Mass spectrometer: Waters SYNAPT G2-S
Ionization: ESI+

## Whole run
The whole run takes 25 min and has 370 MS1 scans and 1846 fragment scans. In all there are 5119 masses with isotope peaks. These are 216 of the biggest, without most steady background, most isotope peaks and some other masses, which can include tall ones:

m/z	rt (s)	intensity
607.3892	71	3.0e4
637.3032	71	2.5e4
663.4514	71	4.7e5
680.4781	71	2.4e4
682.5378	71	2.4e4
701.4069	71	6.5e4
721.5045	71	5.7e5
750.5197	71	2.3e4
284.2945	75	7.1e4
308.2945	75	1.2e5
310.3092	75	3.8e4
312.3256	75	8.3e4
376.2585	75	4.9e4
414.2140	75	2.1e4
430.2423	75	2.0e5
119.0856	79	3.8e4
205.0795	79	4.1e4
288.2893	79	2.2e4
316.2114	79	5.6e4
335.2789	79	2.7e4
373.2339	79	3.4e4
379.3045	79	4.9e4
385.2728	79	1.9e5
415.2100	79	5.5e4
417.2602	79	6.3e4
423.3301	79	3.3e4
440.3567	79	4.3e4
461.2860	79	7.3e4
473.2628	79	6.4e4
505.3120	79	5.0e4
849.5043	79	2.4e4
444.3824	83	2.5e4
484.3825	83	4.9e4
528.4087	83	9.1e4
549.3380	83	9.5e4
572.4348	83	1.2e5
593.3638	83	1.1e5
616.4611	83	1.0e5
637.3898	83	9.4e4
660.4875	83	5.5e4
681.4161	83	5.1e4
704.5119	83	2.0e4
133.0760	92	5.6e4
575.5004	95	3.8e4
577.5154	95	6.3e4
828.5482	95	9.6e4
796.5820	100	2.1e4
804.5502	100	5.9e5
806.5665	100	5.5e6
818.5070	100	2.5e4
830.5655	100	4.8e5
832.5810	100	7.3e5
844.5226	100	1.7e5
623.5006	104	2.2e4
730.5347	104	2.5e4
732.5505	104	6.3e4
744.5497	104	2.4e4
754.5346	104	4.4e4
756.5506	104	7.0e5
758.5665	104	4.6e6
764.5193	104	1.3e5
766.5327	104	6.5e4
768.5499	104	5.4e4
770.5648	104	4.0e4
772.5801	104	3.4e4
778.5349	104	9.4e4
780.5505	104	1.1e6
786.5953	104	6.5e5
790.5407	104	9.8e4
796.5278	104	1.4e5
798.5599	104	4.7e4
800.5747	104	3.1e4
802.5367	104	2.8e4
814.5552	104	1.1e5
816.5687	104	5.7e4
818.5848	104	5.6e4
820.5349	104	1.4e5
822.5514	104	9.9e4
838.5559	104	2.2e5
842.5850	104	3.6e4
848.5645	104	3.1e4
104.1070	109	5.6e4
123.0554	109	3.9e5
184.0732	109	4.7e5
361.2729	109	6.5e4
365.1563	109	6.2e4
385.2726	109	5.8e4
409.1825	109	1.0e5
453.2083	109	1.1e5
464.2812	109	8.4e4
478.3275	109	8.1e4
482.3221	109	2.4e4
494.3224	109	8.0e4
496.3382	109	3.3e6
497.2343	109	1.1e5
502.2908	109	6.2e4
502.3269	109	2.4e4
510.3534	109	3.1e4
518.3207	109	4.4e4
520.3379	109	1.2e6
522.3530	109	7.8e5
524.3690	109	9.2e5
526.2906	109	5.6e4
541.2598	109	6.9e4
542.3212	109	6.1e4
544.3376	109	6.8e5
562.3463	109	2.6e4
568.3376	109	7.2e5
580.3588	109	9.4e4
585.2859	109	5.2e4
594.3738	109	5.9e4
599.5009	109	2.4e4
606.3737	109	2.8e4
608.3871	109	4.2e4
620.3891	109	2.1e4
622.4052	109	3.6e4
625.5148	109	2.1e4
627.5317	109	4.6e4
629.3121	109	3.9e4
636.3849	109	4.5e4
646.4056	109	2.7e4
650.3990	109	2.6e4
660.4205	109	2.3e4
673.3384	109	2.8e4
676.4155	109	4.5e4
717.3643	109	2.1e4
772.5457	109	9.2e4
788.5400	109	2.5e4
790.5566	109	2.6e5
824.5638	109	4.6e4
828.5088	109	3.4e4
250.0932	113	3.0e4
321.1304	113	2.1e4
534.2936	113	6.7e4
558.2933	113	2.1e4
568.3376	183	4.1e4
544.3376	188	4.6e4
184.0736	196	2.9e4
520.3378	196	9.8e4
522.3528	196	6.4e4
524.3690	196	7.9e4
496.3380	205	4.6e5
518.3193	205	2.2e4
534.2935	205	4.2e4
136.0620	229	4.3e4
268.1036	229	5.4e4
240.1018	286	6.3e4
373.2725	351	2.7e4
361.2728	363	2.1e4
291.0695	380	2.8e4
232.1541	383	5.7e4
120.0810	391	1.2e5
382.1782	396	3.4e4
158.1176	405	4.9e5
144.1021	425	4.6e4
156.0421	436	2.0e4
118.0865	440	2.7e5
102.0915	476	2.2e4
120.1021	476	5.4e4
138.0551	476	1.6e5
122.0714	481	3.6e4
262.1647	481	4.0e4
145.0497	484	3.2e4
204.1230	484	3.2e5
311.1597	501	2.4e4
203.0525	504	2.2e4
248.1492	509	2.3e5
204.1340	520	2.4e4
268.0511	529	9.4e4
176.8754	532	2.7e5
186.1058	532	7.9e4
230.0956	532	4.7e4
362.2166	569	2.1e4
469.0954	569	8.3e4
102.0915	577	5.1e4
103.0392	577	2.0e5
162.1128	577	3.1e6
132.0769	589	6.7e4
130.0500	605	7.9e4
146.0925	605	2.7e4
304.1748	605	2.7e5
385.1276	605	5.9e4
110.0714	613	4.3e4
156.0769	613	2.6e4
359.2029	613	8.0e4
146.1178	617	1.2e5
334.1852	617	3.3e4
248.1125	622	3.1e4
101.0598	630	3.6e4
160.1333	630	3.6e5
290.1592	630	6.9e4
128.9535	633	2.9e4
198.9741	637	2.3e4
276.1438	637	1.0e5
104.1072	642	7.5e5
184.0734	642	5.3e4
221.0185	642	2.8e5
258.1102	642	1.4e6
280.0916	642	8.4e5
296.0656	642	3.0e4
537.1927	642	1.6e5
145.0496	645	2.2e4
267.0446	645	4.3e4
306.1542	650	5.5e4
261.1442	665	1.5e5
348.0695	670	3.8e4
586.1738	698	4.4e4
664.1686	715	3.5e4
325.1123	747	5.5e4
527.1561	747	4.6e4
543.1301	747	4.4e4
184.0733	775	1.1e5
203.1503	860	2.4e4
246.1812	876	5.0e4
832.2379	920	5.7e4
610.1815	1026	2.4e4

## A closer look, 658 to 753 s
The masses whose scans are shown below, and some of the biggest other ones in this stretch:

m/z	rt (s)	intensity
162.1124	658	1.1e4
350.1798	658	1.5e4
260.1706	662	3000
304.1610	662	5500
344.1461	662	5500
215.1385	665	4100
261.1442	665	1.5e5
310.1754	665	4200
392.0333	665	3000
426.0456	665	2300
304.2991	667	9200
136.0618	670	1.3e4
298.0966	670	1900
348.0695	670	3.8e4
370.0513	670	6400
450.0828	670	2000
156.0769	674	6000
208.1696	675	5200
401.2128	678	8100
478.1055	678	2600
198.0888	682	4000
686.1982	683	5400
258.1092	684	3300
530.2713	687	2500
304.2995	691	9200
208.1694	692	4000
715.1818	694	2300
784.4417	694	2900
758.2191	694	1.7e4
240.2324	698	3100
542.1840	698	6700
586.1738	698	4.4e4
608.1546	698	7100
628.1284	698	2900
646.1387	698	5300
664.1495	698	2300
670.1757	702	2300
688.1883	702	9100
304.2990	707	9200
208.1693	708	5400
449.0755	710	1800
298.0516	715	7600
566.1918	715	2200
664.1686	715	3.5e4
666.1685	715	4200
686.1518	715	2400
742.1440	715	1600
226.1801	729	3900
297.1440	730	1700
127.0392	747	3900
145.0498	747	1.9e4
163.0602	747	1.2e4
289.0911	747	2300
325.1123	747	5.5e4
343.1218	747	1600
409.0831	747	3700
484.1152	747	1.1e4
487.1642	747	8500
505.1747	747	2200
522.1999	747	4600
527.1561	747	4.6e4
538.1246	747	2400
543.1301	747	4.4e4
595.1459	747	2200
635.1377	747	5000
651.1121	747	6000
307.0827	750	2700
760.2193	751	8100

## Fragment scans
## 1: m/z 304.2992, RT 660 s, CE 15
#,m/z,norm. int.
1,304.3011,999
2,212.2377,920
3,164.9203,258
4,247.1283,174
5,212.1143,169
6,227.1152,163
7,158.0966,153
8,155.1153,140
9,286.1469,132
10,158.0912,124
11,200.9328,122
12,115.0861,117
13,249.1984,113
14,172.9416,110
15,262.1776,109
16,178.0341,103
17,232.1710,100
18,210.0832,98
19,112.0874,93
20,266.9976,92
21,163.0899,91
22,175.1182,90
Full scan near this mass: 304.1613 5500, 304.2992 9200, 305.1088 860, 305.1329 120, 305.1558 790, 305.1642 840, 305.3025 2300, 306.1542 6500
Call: Tentatively Benzododecinium, CCCCCCCCCCCC[N+](C)(C)Cc1ccccc1 or a related isomer (C21H38N, [M]+).

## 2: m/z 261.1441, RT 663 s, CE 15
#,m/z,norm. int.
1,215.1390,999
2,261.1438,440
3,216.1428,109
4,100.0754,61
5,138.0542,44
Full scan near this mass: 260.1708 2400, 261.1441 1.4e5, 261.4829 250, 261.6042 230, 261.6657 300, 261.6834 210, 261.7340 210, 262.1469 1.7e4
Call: Neutral losses: CH2O2 to 215.1390. Fragment formulas: 215.1390 C10H19N2O3+, 138.0542 C7H8NO2+, 100.0754 C5H10NO+. C11H21N2O5+; most likely C11H20N2O5 as [M+H]+. No structure assigned. Class: Carboxylic acids and derivatives.

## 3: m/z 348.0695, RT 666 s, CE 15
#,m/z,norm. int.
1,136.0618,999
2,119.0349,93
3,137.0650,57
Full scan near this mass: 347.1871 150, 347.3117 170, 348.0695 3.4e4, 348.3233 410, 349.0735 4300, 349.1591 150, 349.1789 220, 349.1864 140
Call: [M+H]+ of C10H14N5O7P; probably adenosine 5'-monophosphate, Nc1ncnc2c1ncn2C1OC(COP(=O)(O)O)C(O)C1O or a near isomer.
Structure candidates for C10H14N5O7P [M+H]+, most likely first: adenosine 5'-monophosphate, Nc1ncnc2c1ncn2C1OC(COP(=O)(O)O)C(O)C1O: 0.30 | 3'-AMP, Nc1ncnc2c1ncn2C1OC(CO)C(OP(=O)(O)O)C1O: 0.05 | 2'-Adenylic acid, Nc1ncnc2c1ncn2C1OC(CO)C(O)C1OP(=O)(O)O: 0.04 | none of these: 0.61

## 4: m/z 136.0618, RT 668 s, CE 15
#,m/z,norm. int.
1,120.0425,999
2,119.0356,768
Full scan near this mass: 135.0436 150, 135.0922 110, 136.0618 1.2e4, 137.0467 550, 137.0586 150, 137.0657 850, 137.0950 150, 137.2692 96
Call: Appears at about the same time as scan 3, whose fragments include this mass, so it may be a piece broken off in the ion source. Without that clue: Neutral losses: NH3 to 119.0356. The ion is C5H6N5+. May be an in-source fragment.

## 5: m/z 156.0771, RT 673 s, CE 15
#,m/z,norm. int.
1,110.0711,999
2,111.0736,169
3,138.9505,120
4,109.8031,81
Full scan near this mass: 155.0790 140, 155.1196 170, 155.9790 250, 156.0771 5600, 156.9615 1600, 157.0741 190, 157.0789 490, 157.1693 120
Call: Ion formula probably C6H10N3O2+.
Structure candidates for C6H9N3O2 [M+H]+, most likely first: histidine, NC(Cc1c[nH]cn1)C(=O)O: 0.37 | none of these: 0.63

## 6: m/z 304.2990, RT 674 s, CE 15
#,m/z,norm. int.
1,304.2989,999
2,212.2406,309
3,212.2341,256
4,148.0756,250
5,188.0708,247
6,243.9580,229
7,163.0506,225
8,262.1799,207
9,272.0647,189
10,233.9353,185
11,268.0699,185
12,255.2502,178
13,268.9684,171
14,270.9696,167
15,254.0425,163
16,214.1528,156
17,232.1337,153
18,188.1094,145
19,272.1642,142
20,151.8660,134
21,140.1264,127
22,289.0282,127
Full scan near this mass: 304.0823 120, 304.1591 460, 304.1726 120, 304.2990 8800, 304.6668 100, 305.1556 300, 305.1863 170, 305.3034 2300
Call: Ion formula probably C21H38N+. A better scan would help confirm this. Much of the strong signal is not assigned to this ion.

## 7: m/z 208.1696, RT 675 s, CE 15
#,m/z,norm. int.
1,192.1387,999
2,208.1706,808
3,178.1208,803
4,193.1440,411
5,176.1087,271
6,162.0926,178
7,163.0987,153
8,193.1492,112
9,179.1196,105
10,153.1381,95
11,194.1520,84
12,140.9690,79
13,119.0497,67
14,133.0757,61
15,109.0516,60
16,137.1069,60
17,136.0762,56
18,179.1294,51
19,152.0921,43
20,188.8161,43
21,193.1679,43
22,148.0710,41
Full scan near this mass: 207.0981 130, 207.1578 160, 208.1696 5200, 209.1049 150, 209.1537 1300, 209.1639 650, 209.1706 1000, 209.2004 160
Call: Ion formula probably C13H22NO+. A better scan would help confirm this.

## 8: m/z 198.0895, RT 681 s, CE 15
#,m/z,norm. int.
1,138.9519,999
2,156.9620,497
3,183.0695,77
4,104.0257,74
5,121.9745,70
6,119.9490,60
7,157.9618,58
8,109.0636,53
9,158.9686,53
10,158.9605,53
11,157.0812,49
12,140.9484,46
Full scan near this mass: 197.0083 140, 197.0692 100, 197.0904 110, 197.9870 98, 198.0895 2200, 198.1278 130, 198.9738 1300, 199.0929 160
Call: Likely inorganic or metal-containing ion.

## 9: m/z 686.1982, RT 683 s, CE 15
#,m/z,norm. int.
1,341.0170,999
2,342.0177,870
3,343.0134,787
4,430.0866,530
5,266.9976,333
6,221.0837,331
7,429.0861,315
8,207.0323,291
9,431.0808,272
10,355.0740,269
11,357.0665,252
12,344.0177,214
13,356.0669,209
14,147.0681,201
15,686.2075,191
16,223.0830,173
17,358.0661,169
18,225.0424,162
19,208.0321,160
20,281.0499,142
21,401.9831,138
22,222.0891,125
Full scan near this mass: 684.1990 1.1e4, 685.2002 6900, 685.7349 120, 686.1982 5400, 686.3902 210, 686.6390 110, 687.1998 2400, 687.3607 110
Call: Likely siloxane background ion.

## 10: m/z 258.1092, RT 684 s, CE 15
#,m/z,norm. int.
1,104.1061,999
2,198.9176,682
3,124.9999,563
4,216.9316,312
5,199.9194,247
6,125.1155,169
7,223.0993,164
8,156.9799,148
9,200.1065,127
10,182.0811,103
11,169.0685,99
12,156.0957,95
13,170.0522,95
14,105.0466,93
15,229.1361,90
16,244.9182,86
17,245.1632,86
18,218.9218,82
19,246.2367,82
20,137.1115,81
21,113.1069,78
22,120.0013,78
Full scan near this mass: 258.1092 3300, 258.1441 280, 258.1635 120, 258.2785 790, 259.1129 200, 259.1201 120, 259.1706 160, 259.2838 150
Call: Fragments: 124.9999 C2H6O4P+, 104.1061 C5H14NO+. The ion is C8H21NO6P+. Much of the strong signal is not assigned to this ion.

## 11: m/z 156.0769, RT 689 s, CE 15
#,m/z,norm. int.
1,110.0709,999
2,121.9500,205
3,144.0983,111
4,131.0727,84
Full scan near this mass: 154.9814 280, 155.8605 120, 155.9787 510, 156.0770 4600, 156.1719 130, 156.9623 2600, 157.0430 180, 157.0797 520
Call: C6H10N3O2+; most likely C6H9N3O2 as [M+H]+. No structure assigned.
Structure candidates for C6H9N3O2 [M+H]+, most likely first: histidine, NC(Cc1c[nH]cn1)C(=O)O: 0.37 | Cc1ncc(N)n1CC(=O)O (in silico): 0.03 | none of these: 0.60

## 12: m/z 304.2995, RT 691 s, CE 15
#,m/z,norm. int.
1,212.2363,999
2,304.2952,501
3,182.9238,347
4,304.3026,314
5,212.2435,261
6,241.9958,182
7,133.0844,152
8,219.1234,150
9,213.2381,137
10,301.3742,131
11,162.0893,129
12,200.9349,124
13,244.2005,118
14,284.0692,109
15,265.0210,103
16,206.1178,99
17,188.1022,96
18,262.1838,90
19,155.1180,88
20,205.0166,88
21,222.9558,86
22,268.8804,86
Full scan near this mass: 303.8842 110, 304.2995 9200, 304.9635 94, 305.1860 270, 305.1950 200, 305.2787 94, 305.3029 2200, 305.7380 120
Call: Tentatively Benzododecinium, CCCCCCCCCCCC[N+](C)(C)Cc1ccccc1 or a related isomer (C21H38N, [M]+). Much of the strong signal is not assigned to this ion.

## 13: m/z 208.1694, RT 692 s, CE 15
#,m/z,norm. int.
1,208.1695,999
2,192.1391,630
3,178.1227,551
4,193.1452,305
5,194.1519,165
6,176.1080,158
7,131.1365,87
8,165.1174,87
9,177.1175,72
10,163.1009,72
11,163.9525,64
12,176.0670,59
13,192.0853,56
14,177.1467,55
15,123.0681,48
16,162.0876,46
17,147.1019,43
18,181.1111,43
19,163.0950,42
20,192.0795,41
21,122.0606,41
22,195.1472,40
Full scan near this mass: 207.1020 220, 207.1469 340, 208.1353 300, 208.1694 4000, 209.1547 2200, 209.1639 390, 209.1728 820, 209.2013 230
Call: Ion formula probably C13H22NO+. A better scan would help confirm this.

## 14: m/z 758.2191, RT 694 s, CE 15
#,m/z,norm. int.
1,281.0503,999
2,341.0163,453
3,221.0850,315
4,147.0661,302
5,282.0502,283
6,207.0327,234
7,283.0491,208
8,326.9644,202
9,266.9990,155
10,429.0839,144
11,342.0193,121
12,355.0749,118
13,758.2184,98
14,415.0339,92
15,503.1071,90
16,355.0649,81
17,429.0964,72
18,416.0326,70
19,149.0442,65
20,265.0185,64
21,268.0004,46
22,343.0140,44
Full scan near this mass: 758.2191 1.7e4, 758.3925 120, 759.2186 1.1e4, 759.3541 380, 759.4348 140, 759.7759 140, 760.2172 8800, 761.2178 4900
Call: Likely siloxane background ion.

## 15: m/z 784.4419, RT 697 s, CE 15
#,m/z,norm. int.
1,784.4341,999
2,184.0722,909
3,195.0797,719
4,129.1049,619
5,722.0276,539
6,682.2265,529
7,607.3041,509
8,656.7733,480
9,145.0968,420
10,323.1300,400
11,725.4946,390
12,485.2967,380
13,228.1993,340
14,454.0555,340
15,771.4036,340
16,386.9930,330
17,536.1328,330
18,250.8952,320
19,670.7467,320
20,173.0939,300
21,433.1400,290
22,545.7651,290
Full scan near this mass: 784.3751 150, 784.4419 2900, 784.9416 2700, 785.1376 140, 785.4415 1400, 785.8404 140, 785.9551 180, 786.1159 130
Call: Small ions: 145.0968 C6H13N2O2+. The spectrum may be mixed.

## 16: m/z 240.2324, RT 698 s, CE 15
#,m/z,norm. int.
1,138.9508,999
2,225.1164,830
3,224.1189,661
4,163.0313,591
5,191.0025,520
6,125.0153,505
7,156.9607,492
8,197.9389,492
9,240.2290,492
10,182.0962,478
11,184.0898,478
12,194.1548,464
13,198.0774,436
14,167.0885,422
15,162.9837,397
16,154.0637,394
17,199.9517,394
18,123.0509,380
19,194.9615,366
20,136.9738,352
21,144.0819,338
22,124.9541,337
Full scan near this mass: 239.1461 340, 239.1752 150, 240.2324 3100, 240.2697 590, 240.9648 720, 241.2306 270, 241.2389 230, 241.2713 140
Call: Ion formula probably C15H30NO+. A better scan would help confirm this. Much of the strong signal is not assigned to this ion.

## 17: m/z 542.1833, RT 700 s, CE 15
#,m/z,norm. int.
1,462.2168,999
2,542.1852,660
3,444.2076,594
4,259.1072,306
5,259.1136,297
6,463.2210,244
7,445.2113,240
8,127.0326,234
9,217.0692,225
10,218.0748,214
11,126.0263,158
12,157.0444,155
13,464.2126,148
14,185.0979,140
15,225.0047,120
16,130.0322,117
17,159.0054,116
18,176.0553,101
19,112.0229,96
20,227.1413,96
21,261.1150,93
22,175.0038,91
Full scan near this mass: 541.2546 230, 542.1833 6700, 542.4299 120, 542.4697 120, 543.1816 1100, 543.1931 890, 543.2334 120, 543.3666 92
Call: Neutral losses: HPO3 to 462.2168, H3PO4 to 444.2076.

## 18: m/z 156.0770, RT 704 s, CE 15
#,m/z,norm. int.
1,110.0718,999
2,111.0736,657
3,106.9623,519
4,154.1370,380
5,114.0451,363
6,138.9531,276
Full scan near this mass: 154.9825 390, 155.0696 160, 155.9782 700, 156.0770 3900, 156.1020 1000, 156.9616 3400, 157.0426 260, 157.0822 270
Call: Neutral losses: CH2O2 to 110.0718. Tentatively histidine, NC(Cc1c[nH]cn1)C(=O)O (C6H9N3O2, [M+H]+). Much of the strong signal is not assigned to this ion. The spectrum may be mixed.

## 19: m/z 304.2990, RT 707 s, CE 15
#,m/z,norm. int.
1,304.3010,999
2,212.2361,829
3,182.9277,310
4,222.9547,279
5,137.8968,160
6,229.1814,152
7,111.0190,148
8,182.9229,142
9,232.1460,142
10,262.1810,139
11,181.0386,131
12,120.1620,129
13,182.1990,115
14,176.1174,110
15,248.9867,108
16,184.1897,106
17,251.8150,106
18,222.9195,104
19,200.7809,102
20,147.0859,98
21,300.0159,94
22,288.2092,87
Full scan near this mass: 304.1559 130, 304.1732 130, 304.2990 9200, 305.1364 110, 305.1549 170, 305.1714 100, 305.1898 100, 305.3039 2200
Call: Tentatively Benzododecinium, CCCCCCCCCCCC[N+](C)(C)Cc1ccccc1 or a related isomer (C21H38N, [M]+). Much of the strong signal is not assigned to this ion.

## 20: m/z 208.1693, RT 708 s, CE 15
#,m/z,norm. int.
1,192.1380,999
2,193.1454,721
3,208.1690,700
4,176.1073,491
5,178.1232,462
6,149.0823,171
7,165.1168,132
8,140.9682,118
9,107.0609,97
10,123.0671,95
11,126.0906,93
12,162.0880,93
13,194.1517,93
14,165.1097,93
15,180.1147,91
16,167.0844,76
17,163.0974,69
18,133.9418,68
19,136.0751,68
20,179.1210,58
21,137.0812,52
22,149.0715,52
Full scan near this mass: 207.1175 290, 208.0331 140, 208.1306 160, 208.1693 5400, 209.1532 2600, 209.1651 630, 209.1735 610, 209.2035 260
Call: Ion formula probably C13H22NO+. A better scan would help confirm this.

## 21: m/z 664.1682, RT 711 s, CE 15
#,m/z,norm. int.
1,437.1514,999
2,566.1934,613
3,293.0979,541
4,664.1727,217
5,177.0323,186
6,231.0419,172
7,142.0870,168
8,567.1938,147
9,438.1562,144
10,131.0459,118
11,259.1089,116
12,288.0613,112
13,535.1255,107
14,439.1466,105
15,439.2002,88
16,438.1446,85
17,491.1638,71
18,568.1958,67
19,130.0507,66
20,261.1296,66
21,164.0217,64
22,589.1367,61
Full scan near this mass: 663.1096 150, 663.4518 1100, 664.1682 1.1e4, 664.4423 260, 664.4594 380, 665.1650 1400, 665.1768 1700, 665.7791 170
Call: Neutral losses: H3PO4 to 566.1934, C5H7NO3 to 535.1255. Small ions: 142.0870 C7H12NO2+, 130.0507 C5H8NO3+.

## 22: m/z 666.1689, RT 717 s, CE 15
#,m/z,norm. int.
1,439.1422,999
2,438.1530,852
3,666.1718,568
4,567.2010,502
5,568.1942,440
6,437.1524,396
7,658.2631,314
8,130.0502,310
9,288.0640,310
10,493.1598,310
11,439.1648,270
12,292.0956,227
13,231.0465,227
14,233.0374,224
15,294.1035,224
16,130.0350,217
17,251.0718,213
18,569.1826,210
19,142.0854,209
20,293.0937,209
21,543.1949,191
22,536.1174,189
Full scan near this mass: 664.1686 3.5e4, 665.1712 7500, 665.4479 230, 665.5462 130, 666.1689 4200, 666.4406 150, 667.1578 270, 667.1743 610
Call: Neutral losses: H3PO4 to 568.1942. Small ions: 130.0502 C5H8NO3+.

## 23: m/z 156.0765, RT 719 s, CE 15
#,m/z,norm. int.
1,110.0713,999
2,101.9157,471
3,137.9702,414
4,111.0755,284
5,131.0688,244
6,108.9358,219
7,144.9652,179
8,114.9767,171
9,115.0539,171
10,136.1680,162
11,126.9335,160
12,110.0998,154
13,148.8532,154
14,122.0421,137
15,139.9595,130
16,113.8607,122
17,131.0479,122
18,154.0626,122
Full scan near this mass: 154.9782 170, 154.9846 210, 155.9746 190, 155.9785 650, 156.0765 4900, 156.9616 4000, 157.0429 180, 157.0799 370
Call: Neutral losses: CH2O2 to 110.0713. C6H10N3O2+; most likely C6H9N3O2 as [M+H]+. No structure assigned. Much of the strong signal is not assigned to this ion.

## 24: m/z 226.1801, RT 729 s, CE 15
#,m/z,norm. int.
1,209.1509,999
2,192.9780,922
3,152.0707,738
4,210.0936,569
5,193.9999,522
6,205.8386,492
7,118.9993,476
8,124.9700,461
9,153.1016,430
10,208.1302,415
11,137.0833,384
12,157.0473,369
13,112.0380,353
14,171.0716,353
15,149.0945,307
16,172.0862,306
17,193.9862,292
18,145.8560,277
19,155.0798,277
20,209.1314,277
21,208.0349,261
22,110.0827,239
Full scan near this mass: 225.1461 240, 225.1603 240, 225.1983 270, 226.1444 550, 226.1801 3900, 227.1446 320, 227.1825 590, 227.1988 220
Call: Ion formula probably C13H24NO2+. Much of the strong signal is not assigned to this ion.

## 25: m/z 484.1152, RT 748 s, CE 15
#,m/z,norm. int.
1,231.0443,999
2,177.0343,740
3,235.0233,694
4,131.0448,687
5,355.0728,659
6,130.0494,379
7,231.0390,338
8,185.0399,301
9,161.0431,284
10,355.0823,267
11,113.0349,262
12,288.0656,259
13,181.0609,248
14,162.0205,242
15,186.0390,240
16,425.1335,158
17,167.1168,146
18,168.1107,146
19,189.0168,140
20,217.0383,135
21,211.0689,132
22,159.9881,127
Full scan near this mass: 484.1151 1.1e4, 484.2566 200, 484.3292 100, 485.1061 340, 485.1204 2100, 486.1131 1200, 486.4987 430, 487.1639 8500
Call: Neutral losses: C5H7NO3 to 355.0728. Tentative formulas, best first: C23H22N3O7S+, score 0.11.

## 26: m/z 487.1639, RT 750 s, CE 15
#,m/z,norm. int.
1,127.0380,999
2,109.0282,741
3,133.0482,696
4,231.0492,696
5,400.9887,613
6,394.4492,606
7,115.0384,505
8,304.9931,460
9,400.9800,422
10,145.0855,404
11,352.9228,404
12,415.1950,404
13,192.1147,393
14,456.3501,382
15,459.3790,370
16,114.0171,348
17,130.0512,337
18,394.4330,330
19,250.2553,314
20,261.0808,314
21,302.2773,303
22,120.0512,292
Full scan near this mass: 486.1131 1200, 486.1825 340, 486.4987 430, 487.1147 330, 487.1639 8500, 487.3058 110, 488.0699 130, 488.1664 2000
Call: Fragment formulas: 231.0492 C9H11O7+, 127.0380 C6H7O3+, 115.0384 C5H7O3+, 109.0282 C6H5O2+. Ion formula probably C18H31O15+. Much of the strong signal is not assigned to this ion.

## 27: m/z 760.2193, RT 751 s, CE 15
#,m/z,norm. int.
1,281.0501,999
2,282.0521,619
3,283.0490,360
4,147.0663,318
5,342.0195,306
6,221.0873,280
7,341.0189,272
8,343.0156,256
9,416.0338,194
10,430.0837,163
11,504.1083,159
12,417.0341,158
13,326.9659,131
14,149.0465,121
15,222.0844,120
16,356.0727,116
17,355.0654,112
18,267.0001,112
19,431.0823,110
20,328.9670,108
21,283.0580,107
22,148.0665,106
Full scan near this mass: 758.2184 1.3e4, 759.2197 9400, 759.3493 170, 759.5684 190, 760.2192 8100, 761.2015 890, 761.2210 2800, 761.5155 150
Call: Likely siloxane background ion.

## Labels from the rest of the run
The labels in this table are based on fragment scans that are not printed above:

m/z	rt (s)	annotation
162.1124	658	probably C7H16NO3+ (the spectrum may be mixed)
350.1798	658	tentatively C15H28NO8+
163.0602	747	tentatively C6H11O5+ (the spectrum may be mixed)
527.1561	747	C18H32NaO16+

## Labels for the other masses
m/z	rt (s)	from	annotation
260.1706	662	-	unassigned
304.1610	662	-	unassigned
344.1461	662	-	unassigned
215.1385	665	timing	probably an in-source fragment of the molecule that gives 261.1442 (C11H20N2O5)
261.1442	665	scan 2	probably C11H20N2O5 [M+H]+
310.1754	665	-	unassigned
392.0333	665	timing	probably [M+2Na-H]+ of the molecule that gives 348.0695 (likely adenosine 5'-monophosphate or an isomer)
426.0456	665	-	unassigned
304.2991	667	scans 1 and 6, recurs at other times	tentatively Benzododecinium or an isomer, C21H38N [M]+, usually a lab contaminant (perhaps background, or a peak's tail)
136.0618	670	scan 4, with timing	C5H6N5+, probably an in-source fragment of the molecule that gives 348.0695 (likely adenosine 5'-monophosphate or an isomer)
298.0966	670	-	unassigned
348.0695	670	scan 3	likely adenosine 5'-monophosphate or an isomer, C10H14N5O7P [M+H]+
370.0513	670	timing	probably [M+Na]+ of the molecule that gives 348.0695 (likely adenosine 5'-monophosphate or an isomer)
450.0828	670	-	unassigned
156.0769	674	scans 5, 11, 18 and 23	tentatively histidine, C6H9N3O2 [M+H]+ (the spectrum may be mixed)
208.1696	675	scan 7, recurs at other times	tentatively C13H22NO+ (perhaps background, or a peak's tail)
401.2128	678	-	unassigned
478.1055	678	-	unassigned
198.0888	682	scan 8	probably an inorganic or metal-containing ion
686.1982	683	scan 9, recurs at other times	probably a siloxane background ion (perhaps background, or a peak's tail)
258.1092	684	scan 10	probably C8H21NO6P+ (the spectrum may be mixed)
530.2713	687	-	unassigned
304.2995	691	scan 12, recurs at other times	tentatively Benzododecinium or an isomer, C21H38N [M]+ (the spectrum may be mixed), usually a lab contaminant (perhaps background, or a peak's tail)
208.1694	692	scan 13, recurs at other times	tentatively C13H22NO+ (perhaps background, or a peak's tail)
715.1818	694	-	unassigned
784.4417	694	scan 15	unassigned
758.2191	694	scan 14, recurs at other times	probably a siloxane background ion (perhaps background, or a peak's tail)
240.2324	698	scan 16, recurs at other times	tentatively C15H30NO+ (the spectrum may be mixed) (perhaps background, or a peak's tail)
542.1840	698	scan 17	unassigned
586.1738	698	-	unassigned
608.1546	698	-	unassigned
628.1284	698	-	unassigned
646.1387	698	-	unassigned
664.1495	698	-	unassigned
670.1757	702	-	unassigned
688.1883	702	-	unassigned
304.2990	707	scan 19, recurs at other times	tentatively Benzododecinium or an isomer, C21H38N [M]+ (the spectrum may be mixed), usually a lab contaminant (perhaps background, or a peak's tail)
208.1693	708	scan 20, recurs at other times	tentatively C13H22NO+ (perhaps background, or a peak's tail)
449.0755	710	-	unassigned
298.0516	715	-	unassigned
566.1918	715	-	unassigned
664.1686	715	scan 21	unassigned
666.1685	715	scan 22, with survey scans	probably an isotope peak of 664.1686
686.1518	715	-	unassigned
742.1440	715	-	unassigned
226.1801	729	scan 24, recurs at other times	tentatively C13H24NO2+ (the spectrum may be mixed) (perhaps background, or a peak's tail)
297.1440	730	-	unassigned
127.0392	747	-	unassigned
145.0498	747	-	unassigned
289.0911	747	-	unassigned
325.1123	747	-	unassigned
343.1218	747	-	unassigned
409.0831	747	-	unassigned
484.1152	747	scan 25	unassigned
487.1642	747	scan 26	tentatively C18H31O15+ (the spectrum may be mixed)
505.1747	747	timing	probably [M+H]+ of the molecule that gives 527.1561 (C18H32O16)
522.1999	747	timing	probably [M+NH4]+ of the molecule that gives 527.1561 (C18H32O16)
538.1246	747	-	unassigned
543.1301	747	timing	probably [M+K]+ of the molecule that gives 527.1561 (C18H32O16)
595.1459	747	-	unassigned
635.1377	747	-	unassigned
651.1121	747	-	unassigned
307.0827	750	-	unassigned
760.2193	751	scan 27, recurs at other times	probably a siloxane background ion (perhaps background, or a peak's tail)

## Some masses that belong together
- At 665 s, 2 masses probably come from one molecule, C11H20N2O5: 261.1442 [M+H]+ and 215.1385 fragment.
- At 670 s, 4 masses probably come from one molecule, likely adenosine 5'-monophosphate or an isomer (C10H14N5O7P): 348.0695 [M+H]+, 370.0513 [M+Na]+, 392.0333 [M+2Na-H]+ and 136.0618 fragment.
- At 747 s, 4 masses probably come from one molecule, C18H32O16: 527.1561 [M+Na]+, 505.1747 [M+H]+, 522.1999 [M+NH4]+ and 543.1301 [M+K]+.